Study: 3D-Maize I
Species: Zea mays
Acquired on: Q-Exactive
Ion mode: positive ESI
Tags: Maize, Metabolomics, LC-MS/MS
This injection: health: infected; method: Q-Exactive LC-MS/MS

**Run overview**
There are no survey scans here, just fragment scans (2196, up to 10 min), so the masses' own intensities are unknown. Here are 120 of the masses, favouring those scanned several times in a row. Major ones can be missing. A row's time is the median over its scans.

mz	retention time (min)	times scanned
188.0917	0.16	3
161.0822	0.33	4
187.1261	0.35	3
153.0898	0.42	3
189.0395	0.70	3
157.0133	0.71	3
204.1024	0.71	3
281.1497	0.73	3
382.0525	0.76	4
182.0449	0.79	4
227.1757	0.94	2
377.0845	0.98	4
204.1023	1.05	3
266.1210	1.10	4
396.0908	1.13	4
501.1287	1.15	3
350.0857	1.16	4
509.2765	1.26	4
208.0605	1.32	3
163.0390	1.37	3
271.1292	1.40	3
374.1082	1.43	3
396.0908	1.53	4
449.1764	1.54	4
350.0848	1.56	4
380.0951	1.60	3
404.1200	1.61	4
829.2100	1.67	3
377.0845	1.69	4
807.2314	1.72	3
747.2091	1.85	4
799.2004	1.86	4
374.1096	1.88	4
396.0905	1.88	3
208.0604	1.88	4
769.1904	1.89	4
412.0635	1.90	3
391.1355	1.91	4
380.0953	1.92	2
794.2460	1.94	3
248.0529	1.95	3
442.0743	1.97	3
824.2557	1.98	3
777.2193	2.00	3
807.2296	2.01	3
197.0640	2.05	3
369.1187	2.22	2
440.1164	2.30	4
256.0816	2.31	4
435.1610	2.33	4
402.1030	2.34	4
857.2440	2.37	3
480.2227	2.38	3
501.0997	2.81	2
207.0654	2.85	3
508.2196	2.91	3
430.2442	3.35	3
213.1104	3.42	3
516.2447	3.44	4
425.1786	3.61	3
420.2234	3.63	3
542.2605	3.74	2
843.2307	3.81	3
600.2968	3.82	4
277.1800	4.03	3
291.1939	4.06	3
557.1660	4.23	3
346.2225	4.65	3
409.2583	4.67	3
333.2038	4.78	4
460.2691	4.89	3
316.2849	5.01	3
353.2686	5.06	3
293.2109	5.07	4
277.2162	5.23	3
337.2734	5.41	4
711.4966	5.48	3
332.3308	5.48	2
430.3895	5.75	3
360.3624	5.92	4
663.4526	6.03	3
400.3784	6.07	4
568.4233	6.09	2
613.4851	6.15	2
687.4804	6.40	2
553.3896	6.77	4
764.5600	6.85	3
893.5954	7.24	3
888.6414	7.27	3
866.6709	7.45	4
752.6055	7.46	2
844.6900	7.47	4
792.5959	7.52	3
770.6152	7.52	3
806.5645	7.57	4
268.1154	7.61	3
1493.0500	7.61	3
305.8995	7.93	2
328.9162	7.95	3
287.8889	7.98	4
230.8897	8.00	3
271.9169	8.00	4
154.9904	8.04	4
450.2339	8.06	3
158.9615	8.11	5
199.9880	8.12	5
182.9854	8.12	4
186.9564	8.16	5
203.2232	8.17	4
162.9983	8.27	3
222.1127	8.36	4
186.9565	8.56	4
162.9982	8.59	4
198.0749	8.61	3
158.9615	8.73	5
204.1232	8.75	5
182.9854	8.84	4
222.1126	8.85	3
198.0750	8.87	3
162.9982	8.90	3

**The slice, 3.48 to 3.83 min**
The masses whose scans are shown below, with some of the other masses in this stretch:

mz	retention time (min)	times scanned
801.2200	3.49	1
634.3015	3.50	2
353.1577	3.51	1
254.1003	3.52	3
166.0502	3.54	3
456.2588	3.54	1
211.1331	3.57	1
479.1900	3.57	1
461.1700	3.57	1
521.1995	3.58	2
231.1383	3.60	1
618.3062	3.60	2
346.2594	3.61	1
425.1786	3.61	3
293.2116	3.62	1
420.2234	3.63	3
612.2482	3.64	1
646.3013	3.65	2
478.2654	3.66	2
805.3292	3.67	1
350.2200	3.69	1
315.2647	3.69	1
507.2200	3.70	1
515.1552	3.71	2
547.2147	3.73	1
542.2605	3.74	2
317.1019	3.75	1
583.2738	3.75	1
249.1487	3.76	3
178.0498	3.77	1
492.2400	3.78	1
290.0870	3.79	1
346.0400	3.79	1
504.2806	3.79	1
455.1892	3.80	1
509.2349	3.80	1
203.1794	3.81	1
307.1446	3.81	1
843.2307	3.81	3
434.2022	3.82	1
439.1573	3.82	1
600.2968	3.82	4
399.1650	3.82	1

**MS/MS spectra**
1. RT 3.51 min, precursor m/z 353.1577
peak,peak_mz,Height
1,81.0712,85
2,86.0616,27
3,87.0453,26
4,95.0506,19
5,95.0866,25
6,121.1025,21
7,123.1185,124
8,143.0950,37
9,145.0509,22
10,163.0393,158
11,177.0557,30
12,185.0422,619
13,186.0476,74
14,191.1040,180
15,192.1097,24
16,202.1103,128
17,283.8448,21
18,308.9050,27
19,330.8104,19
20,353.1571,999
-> C16H26NaO7+; most likely C16H26O7 as [M+Na]+. No structure assigned. (p = 0.77).
Peak assignments:
- 353.1571 C16H26NaO7+ (precursor)
- 191.1040 C10H16NaO2+ (C6H10O5 lost)
- 185.0422 C6H10NaO5+ (C10H16O2 lost)
- 177.0557 C10H9O3+
- 163.0393 C9H7O3+
- 95.0866 C7H11+

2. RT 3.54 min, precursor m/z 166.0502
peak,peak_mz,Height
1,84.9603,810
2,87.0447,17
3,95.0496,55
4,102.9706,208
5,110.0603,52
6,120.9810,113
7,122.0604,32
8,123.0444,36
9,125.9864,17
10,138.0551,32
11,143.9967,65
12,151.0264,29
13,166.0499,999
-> Likely calcium adduct ion: CaC2H12N3O3+. (p = 0.59)

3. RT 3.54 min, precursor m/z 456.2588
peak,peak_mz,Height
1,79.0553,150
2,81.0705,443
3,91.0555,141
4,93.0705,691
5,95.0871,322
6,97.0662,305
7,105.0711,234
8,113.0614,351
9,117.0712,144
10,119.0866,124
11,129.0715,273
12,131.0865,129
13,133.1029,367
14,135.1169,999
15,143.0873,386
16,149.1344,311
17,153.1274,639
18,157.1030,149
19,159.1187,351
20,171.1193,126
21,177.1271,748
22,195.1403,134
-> Ion formula probably C23H38NO8+. A better scan would help confirm this. (p = 0.78).
Peak assignments:
- 177.1271 C12H17O+
- 153.1274 C10H17O+
- 135.1169 C10H15+
- 131.0865 C10H11+
- 119.0866 C9H11+
- 93.0705 C7H9+
- 81.0705 C6H9+
- 79.0553 C6H7+

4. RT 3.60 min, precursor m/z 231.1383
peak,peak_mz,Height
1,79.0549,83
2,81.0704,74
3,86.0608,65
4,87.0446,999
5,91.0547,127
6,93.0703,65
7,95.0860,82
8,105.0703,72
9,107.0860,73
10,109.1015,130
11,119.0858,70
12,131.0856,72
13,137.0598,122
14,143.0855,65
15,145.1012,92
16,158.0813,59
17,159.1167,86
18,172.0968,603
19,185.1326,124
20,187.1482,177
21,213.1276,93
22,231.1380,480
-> Composition C15H19O2+; not identified further. (p = 1.00).
Peak assignments:
- 231.1380 C15H19O2+ (precursor)
- 213.1276 C15H17O+ (H2O lost)
- 187.1482 C14H19+ (CO2 lost)
- 185.1326 C14H17+ (CH2O2 lost)
- 159.1167 C12H15+ (C3H4O2 lost)
- 145.1012 C11H13+ (C4H6O2 lost)
- 143.0855 C11H11+ (C4H8O2 lost)
- 137.0598 C8H9O2+ (C7H10 lost)
- 131.0856 C10H11+ (C5H8O2 lost)
- 119.0858 C9H11+ (C6H8O2 lost)
- 109.1015 C8H13+ (C7H6O2 lost)
- 107.0860 C8H11+ (C7H8O2 lost)
- 105.0703 C8H9+ (C7H10O2 lost)
- 95.0860 C7H11+ (C8H8O2 lost)
- 93.0703 C7H9+ (C8H10O2 lost)
- 91.0547 C7H7+ (C8H12O2 lost)
- 87.0446 C4H7O2+ (C11H12 lost)
- 81.0704 C6H9+ (C9H10O2 lost)
- 79.0549 C6H7+ (C9H12O2 lost)

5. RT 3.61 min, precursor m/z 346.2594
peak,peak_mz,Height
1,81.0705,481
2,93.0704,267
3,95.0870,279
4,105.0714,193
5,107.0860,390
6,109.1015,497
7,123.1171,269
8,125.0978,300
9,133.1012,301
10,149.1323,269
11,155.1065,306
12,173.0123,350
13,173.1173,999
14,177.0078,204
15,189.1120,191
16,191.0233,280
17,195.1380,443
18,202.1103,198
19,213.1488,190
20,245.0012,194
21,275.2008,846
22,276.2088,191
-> Composition C18H36NO5+; not identified further. (p = 0.97).
Peak assignments:
- 276.2088 C18H28O2+•
- 275.2008 C18H27O2+
- 213.1488 C12H21O3+ (C6H15NO2 lost)
- 189.1120 C9H17O4+ (C9H19NO lost)
- 173.1173 C9H17O3+ (C9H19NO2 lost)
- 155.1065 C9H15O2+ (C9H21NO3 lost)
- 149.1323 C11H17+
- 133.1012 C10H13+
- 123.1171 C9H15+
- 109.1015 C8H13+
- 107.0860 C8H11+
- 93.0704 C7H9+
- 81.0705 C6H9+

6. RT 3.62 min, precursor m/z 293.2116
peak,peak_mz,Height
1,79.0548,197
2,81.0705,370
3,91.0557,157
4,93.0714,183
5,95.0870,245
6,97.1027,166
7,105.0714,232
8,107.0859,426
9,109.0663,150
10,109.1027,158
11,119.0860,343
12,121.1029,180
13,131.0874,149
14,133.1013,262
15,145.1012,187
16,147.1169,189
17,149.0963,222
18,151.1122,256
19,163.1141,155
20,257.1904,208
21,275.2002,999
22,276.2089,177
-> Composition C18H29O3+; not identified further. (p = 1.00). Class: Fatty Acyls.
Peak assignments:
- 276.2089 C18H28O2+•
- 275.2002 C18H27O2+ (H2O lost)
- 257.1904 C18H25O+ (2 H2O lost)
- 151.1122 C10H15O+ (C8H14O2 lost)
- 149.0963 C10H13O+ (C8H16O2 lost)
- 147.1169 C11H15+ (C7H14O3 lost)
- 145.1012 C11H13+ (C7H16O3 lost)
- 133.1013 C10H13+ (C8H16O3 lost)
- 119.0860 C9H11+ (C9H18O3 lost)
- 107.0859 C8H11+ (C10H18O3 lost)
- 81.0705 C6H9+
- 79.0548 C6H7+

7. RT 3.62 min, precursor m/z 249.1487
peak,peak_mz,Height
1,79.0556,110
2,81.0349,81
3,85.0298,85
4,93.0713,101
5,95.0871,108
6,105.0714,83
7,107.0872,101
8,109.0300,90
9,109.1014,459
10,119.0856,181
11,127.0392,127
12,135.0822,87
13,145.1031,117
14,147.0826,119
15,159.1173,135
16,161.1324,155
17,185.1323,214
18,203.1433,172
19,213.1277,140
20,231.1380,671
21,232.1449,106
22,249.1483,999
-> C15H21O3+; most likely C15H20O3 as [M+H]+. No structure assigned. (p = 0.79). Class: Prenol lipids.
Peak assignments:
- 249.1483 C15H21O3+ (precursor)
- 231.1380 C15H19O2+ (H2O lost)
- 213.1277 C15H17O+ (2 H2O lost)
- 203.1433 C14H19O+ (CH2O2 lost)
- 185.1323 C14H17+ (CH2O2 + H2O lost)
- 161.1324 C12H17+ (C3H4O3 lost)
- 159.1173 C12H15+ (C3H6O3 lost)
- 127.0392 C6H7O3+ (C9H14 lost)
- 119.0856 C9H11+ (C6H10O3 lost)
- 109.1014 C8H13+ (C7H8O3 lost)

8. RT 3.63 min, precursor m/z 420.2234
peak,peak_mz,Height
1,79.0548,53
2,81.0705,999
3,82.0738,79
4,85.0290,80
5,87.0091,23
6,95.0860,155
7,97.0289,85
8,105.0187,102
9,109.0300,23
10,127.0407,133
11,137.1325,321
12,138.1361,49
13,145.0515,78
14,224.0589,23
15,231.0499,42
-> C19H34NO9+; most likely C19H30O9 as [M+NH4]+. No structure assigned. (p = 0.98).
Candidates for C19H30O9 [M+NH4]+, with the chance of each:
- C=CC(C)(CCC=C(C)C)OC1OC(COC(=O)CC(=O)O)C(O)C(O)C1O, p=44%
- CC(C)=CCCC(C)=CCOC1OC(COC(=O)CC(=O)O)C(O)C(O)C1O, p=33%
- something else, p=23%
Peak assignments:
- 231.0499 C9H11O7+ (C10H23NO2 lost)
- 137.1325 C10H17+
- 105.0187 C3H5O4+
- 97.0289 C5H5O2+
- 95.0860 C7H11+
- 85.0290 C4H5O2+
- 81.0705 C6H9+
- 79.0548 C6H7+

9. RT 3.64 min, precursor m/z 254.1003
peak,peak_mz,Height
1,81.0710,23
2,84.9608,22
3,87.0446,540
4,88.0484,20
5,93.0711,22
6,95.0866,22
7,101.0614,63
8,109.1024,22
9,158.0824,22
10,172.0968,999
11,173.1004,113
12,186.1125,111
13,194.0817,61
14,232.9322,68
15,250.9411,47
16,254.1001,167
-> C10H17NNaO5+; most likely C10H17NO5 as [M+Na]+. No structure assigned. (p = 0.91). Class: Carboxylic acids and derivatives. Another ion of the same compound would help confirm this.
Peak assignments:
- 254.1001 C10H17NNaO5+ (precursor)
- 194.0817 C10H12NO3+
- 186.1125 C9H16NO3+ (CHNaO2 lost)
- 172.0968 C8H14NO3+ (C2H3NaO2 lost)
- 87.0446 C4H7O2+ (C6H10NNaO3 lost)

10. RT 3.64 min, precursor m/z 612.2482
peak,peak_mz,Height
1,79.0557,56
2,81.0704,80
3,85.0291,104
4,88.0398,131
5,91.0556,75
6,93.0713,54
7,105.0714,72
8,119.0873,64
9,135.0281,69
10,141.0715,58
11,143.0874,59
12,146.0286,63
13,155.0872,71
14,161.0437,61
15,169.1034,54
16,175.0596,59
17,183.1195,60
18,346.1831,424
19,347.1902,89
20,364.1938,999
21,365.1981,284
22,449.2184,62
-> Low-mass fragments fit 88.0398 C3H6NO2+, 85.0291 C4H5O2+, 81.0704 C6H9+. No confident formula. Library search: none.

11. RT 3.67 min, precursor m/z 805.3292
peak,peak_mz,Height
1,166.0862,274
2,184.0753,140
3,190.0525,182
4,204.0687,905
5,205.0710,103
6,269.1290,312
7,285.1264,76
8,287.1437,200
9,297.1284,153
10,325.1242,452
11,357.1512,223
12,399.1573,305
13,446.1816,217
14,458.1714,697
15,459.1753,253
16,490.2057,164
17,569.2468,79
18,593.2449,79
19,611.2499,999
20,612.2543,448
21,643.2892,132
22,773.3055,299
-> Likely Ep-PxB-5, C=CC1=C(C)C(=Cc2[nH]c(C3c4[nH]c(Cc5[nH]c(C=O)c(C)c5CCOC5OC(CO)C(O)C(O)C5O)c(C)c4C(=O)C3C(=O)OC)c(CCC(=O)O)c2C)NC1=O or a close isomer (C41H48N4O13, [M+H]+). (p = 0.86). Class: Tetrapyrroles and derivatives.
Candidates for C41H48N4O13 [M+H]+, with the chance of each:
- Ep-PxB-5, C=CC1=C(C)C(=Cc2[nH]c(C3c4[nH]c(Cc5[nH]c(C=O)c(C)c5CCOC5OC(CO)C(O)C(O)C5O)c(C)c4C(=O)C3C(=O)OC)c(CCC(=O)O)c2C)NC1=O, p=32%
- something else, p=68%
Peak assignments:
- 773.3055 C40H45N4O12+ (CH4O lost)
- 569.2468 C25H37N4O11+
- 458.1714 C26H24N3O5+
- 446.1816 C23H28NO8+
- 399.1573 C21H23N2O6+
- 357.1512 C12H25N2O10+
- 297.1284 C22H17O+
- 287.1437 C21H19O+
- 269.1290 C16H17N2O2+
- 204.0687 C14H8N2+•
- 184.0753 C12H10NO+
- 166.0862 C9H12NO2+

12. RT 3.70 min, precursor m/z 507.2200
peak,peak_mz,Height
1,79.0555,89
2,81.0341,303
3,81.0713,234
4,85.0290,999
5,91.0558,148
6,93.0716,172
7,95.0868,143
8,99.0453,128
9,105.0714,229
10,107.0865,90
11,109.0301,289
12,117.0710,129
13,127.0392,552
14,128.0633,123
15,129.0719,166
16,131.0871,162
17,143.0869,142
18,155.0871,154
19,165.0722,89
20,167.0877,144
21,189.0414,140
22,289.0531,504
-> Low-mass fragments fit 127.0392 C6H7O3+, 85.0290 C4H5O2+, 81.0341 C5H5O+. No confident formula. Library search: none.

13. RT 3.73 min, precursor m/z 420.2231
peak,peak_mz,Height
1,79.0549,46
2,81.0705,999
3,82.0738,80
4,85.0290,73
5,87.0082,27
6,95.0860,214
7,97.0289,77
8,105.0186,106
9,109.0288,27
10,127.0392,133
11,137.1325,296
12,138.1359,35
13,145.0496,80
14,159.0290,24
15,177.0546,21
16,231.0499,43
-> C19H34NO9+; most likely C19H30O9 as [M+NH4]+. No structure assigned. (p = 0.98).
Candidates for C19H30O9 [M+NH4]+, with the chance of each:
- C=CC(C)(CCC=C(C)C)OC1OC(COC(=O)CC(=O)O)C(O)C(O)C1O, p=44%
- CC(C)=CCCC(C)=CCOC1OC(COC(=O)CC(=O)O)C(O)C(O)C1O, p=33%
- something else, p=23%
Peak assignments:
- 231.0499 C9H11O7+ (C10H23NO2 lost)
- 145.0496 C6H9O4+
- 137.1325 C10H17+
- 127.0392 C6H7O3+
- 105.0186 C3H5O4+
- 97.0289 C5H5O2+
- 95.0860 C7H11+
- 85.0290 C4H5O2+
- 81.0705 C6H9+
- 79.0549 C6H7+

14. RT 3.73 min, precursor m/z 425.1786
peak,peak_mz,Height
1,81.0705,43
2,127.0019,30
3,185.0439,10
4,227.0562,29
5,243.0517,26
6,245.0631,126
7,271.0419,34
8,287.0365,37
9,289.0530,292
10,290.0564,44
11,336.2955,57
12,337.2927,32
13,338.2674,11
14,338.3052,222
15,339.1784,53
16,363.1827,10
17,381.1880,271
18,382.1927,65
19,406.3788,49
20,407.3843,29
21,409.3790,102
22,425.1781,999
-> Elutes with scan 8, and the two masses fit one molecule, C19H30O9, as [M+NH4]+ there and [M+Na]+ here. That would make the ion C19H30NaO9+.
Candidates for C19H30O9 [M+Na]+, with the chance of each:
- C=CC(C)(CCC=C(C)C)OC1OC(COC(=O)CC(=O)O)C(O)C(O)C1O, p=13%
- CC(C)=CCCC(C)=CCOC1OC(COC(=O)CC(=O)O)C(O)C(O)C1O, p=11%
- something else, p=76%
Peak assignments:
- 425.1781 C19H30NaO9+ (precursor)
- 381.1880 C18H30NaO7+ (CO2 lost)
- 339.1784 C16H28NaO6+ (C3H2O3 lost)
- 289.0530 C9H14NaO9+ (C10H16 lost)
- 271.0419 C9H12NaO8+ (C10H18O lost)
- 245.0631 C8H14NaO7+ (C11H16O2 lost)
- 227.0562 C10H11O6+ (C9H19NaO3 lost)
- 81.0705 C6H9+

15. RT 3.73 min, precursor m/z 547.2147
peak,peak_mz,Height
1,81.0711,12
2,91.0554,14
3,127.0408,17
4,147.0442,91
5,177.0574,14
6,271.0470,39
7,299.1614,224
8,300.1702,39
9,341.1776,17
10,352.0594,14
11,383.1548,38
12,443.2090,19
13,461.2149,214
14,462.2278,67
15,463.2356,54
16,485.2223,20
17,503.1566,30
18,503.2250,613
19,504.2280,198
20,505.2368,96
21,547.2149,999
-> Level 3: related to the [M+Na]+ ion of a known compound, C=C1CCC2C(C)(COC3OC(COC(=O)CC(=O)O)C(O)C(O)C3O)CCCC2(C)C1CCC1=CCOC1=O, with -C3H6 (-42.0470 Da). Formula C26H36O11, [M+Na]+. The scaffold is a hypothesis.
Peak assignments:
- 547.2149 C26H36NaO11+ (precursor)
- 503.2250 C25H36NaO9+ (CO2 lost)
- 461.2149 C23H34NaO8+ (C3H2O3 lost)
- 443.2090 C25H31O7+
- 299.1614 C17H24NaO3+

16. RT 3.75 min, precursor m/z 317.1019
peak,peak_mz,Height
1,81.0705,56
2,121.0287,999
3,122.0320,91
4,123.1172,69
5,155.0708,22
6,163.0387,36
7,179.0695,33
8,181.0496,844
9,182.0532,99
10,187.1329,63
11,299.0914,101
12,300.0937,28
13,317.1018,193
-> C17H17O6+; most likely C17H16O6 as [M+H]+. No structure assigned. (p = 0.99).
Candidates for C17H16O6 [M+H]+, with the chance of each:
- COc1cc(O)c(C(=O)CC(=O)c2ccc(O)cc2)c(OC)c1, p=13%
- something else, p=87%
Peak assignments:
- 317.1018 C17H17O6+ (precursor)
- 299.0914 C17H15O5+ (H2O lost)
- 181.0496 C9H9O4+ (C8H8O2 lost)
- 121.0287 C7H5O2+ (C10H12O4 lost)
- 81.0705 C6H9+

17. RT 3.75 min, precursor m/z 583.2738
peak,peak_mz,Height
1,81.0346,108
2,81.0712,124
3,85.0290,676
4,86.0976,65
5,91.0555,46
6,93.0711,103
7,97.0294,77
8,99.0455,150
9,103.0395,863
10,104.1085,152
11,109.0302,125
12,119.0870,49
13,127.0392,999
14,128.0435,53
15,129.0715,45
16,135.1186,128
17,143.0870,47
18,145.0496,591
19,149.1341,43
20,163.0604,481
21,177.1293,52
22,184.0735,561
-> Low-mass fragments fit 127.0392 C6H7O3+, 103.0395 C4H7O3+, 97.0294 C5H5O2+, 85.0290 C4H5O2+. No confident formula. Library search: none.

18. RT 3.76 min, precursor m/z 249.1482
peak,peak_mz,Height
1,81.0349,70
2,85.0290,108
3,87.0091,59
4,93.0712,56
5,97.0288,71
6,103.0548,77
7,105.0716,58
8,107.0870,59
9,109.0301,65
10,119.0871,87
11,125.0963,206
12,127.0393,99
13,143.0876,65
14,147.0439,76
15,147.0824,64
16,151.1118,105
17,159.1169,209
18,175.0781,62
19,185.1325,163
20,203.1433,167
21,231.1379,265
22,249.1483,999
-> Composition C15H21O3+; not identified further. (p = 1.00).
Peak assignments:
- 249.1483 C15H21O3+ (precursor)
- 231.1379 C15H19O2+ (H2O lost)
- 203.1433 C14H19O+ (CH2O2 lost)
- 185.1325 C14H17+ (CH2O2 + H2O lost)
- 159.1169 C12H15+ (C3H6O3 lost)
- 151.1118 C10H15O+ (C5H6O2 lost)
- 147.0439 C9H7O2+ (C6H14O lost)
- 127.0393 C6H7O3+ (C9H14 lost)
- 125.0963 C8H13O+ (C7H8O2 lost)
- 103.0548 C8H7+ (C7H14O3 lost)
- 97.0288 C5H5O2+ (C10H16O lost)
- 85.0290 C4H5O2+ (C11H16O lost)

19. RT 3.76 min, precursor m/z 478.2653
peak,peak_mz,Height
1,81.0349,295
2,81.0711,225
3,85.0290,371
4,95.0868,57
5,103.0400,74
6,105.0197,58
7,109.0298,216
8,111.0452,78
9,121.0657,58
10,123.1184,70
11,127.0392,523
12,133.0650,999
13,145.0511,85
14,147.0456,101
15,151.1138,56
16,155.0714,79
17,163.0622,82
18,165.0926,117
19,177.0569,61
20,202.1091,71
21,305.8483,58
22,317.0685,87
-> Composition C22H40NO10+; not identified further. (p = 0.93).
Peak assignments:
- 155.0714 C8H11O3+
- 133.0650 C9H9O+
- 127.0392 C6H7O3+
- 121.0657 C8H9O+
- 111.0452 C6H7O2+
- 103.0400 C4H7O3+
- 85.0290 C4H5O2+

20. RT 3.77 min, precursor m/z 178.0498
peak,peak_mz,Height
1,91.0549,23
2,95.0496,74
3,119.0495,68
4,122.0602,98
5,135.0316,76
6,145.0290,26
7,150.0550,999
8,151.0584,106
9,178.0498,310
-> Composition C9H8NO3+; not identified further. (p = 1.00).
Peak assignments:
- 178.0498 C9H8NO3+ (precursor)
- 150.0550 C8H8NO2+ (CO lost)
- 122.0602 C7H8NO+ (C2O2 lost)
- 119.0495 C8H7O+ (CHNO2 lost)
- 95.0496 C6H7O+ (C3HNO2 lost)

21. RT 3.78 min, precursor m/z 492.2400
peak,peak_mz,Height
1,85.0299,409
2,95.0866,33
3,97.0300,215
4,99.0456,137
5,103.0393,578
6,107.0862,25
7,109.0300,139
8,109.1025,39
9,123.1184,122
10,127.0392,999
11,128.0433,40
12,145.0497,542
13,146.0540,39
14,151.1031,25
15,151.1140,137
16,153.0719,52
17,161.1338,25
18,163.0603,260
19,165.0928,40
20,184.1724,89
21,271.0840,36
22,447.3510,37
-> Low-mass fragments fit 127.0392 C6H7O3+, 103.0393 C4H7O3+. No confident formula. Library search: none.

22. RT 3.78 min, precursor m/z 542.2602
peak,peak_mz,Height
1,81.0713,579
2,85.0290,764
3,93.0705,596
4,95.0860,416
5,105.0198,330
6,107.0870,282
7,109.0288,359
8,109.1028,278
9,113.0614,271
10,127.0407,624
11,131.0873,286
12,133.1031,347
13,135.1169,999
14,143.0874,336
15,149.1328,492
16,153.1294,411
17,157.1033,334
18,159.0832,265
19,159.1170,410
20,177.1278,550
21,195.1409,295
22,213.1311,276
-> Appears at about the same time as scan 15, and together they fit one molecule, C26H36O11, as [M+Na]+ there and [M+NH4]+ here. The ion is then C26H40NO11+.

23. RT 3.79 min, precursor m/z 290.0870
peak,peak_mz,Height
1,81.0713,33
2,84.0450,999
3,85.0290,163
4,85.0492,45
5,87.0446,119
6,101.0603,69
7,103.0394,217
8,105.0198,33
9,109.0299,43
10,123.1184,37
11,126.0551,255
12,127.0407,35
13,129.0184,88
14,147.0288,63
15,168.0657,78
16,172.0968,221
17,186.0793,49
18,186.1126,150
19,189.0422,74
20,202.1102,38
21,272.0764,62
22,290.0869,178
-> Ion formula probably C11H16NO8+. (p = 0.76).
Peak assignments:
- 290.0869 C11H16NO8+ (precursor)
- 272.0764 C11H14NO7+ (H2O lost)
- 172.0968 C8H14NO3+ (C3H2O5 lost)
- 168.0657 C8H10NO3+ (C3H6O5 lost)
- 147.0288 C5H7O5+ (C6H9NO3 lost)
- 129.0184 C5H5O4+ (C6H11NO4 lost)
- 126.0551 C6H8NO2+ (C5H8O6 lost)
- 103.0394 C4H7O3+ (C7H9NO5 lost)
- 101.0603 C5H9O2+ (C6H7NO6 lost)
- 87.0446 C4H7O2+
- 85.0290 C4H5O2+
- 84.0450 C4H6NO+

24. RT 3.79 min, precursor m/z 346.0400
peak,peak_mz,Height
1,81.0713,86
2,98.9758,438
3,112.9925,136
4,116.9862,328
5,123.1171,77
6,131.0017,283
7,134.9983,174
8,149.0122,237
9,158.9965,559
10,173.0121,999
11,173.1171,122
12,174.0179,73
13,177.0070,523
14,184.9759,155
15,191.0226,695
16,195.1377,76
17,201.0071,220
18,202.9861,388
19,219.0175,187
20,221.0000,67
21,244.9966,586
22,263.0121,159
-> Likely iron adduct ion: FeC18H14N2O2+. (p = 0.57)

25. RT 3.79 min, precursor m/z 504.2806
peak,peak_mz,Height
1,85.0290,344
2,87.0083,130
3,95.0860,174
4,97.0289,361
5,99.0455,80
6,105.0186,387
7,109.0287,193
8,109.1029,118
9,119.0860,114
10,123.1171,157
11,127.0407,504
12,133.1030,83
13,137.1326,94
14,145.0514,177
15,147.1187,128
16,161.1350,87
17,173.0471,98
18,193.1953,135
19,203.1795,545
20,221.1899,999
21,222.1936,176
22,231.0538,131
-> C24H42NO10+; most likely C24H38O10 as [M+NH4]+. No structure assigned. (p = 0.97).
Peak assignments:
- 231.0538 C12H9NO4+•
- 221.1899 C15H25O+
- 203.1795 C15H23+
- 193.1953 C14H25+
- 137.1326 C10H17+
- 123.1171 C9H15+
- 119.0860 C9H11+
- 109.0287 C6H5O2+
- 105.0186 C3H5O4+
- 97.0289 C5H5O2+
- 95.0860 C7H11+
- 87.0083 C3H3O3+
- 85.0290 C4H5O2+

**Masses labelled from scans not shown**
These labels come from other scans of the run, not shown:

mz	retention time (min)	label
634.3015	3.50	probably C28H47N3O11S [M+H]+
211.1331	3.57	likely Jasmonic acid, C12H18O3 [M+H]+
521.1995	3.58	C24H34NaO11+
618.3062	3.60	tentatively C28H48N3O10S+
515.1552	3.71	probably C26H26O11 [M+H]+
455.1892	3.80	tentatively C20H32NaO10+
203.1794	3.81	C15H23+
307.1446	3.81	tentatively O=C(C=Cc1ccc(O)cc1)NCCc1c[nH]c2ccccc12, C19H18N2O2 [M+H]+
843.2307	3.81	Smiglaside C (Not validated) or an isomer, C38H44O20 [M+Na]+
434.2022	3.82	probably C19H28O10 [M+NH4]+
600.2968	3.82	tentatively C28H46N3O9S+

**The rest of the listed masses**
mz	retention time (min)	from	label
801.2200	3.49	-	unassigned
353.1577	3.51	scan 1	probably C16H26O7 [M+Na]+
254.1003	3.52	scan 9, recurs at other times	probably C10H17NO5 [M+Na]+ (perhaps background, or a peak's tail)
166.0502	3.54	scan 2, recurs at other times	probably a calcium adduct ion (perhaps background, or a peak's tail)
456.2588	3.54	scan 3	tentatively C23H38NO8+
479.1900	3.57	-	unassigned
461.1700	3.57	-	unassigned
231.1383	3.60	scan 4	C15H19O2+
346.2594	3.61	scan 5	C18H36NO5+
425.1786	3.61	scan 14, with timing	probably [M+Na]+ of the molecule that gives 420.2234 (C19H30O9)
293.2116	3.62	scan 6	C18H29O3+
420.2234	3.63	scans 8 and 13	probably C19H30O9 [M+NH4]+
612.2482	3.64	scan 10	unassigned
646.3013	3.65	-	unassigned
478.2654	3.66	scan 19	C22H40NO10+
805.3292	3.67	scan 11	likely Ep-PxB-5 or an isomer, C41H48N4O13 [M+H]+
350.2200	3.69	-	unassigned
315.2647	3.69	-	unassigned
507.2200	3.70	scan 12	unassigned
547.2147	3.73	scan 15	probably C26H36O11 [M+Na]+
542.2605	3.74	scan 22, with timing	probably [M+NH4]+ of the molecule that gives 547.2147 (C26H36O11)
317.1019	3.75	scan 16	probably C17H16O6 [M+H]+
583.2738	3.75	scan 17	unassigned
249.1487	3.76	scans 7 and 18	probably C15H20O3 [M+H]+
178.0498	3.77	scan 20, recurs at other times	C9H8NO3+ (perhaps background, or a peak's tail)
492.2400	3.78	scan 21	unassigned
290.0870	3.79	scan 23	tentatively C11H16NO8+
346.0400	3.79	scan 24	probably an iron adduct ion
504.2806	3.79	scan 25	probably C24H38O10 [M+NH4]+
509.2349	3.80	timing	probably [M+Na]+ of the molecule that gives 504.2806 (C24H38O10)
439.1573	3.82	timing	probably [M+Na]+ of the molecule that gives 434.2022 (C19H28O10)
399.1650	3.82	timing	probably [M+H-H2O]+ of the molecule that gives 434.2022 (C19H28O10)

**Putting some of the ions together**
- At 3.63 min, 2 masses probably come from one molecule, C19H30O9: 420.2234 [M+NH4]+ and 425.1786 [M+Na]+.
- At 3.73 min, 2 masses probably come from one molecule, C26H36O11: 547.2147 [M+Na]+ and 542.2605 [M+NH4]+.
- At 3.79 min, 2 masses probably come from one molecule, C24H38O10: 504.2806 [M+NH4]+ and 509.2349 [M+Na]+.
- At 3.82 min, 3 masses probably come from one molecule, C19H28O10: 434.2022 [M+NH4]+, 439.1573 [M+Na]+ and 399.1650 [M+H-H2O]+.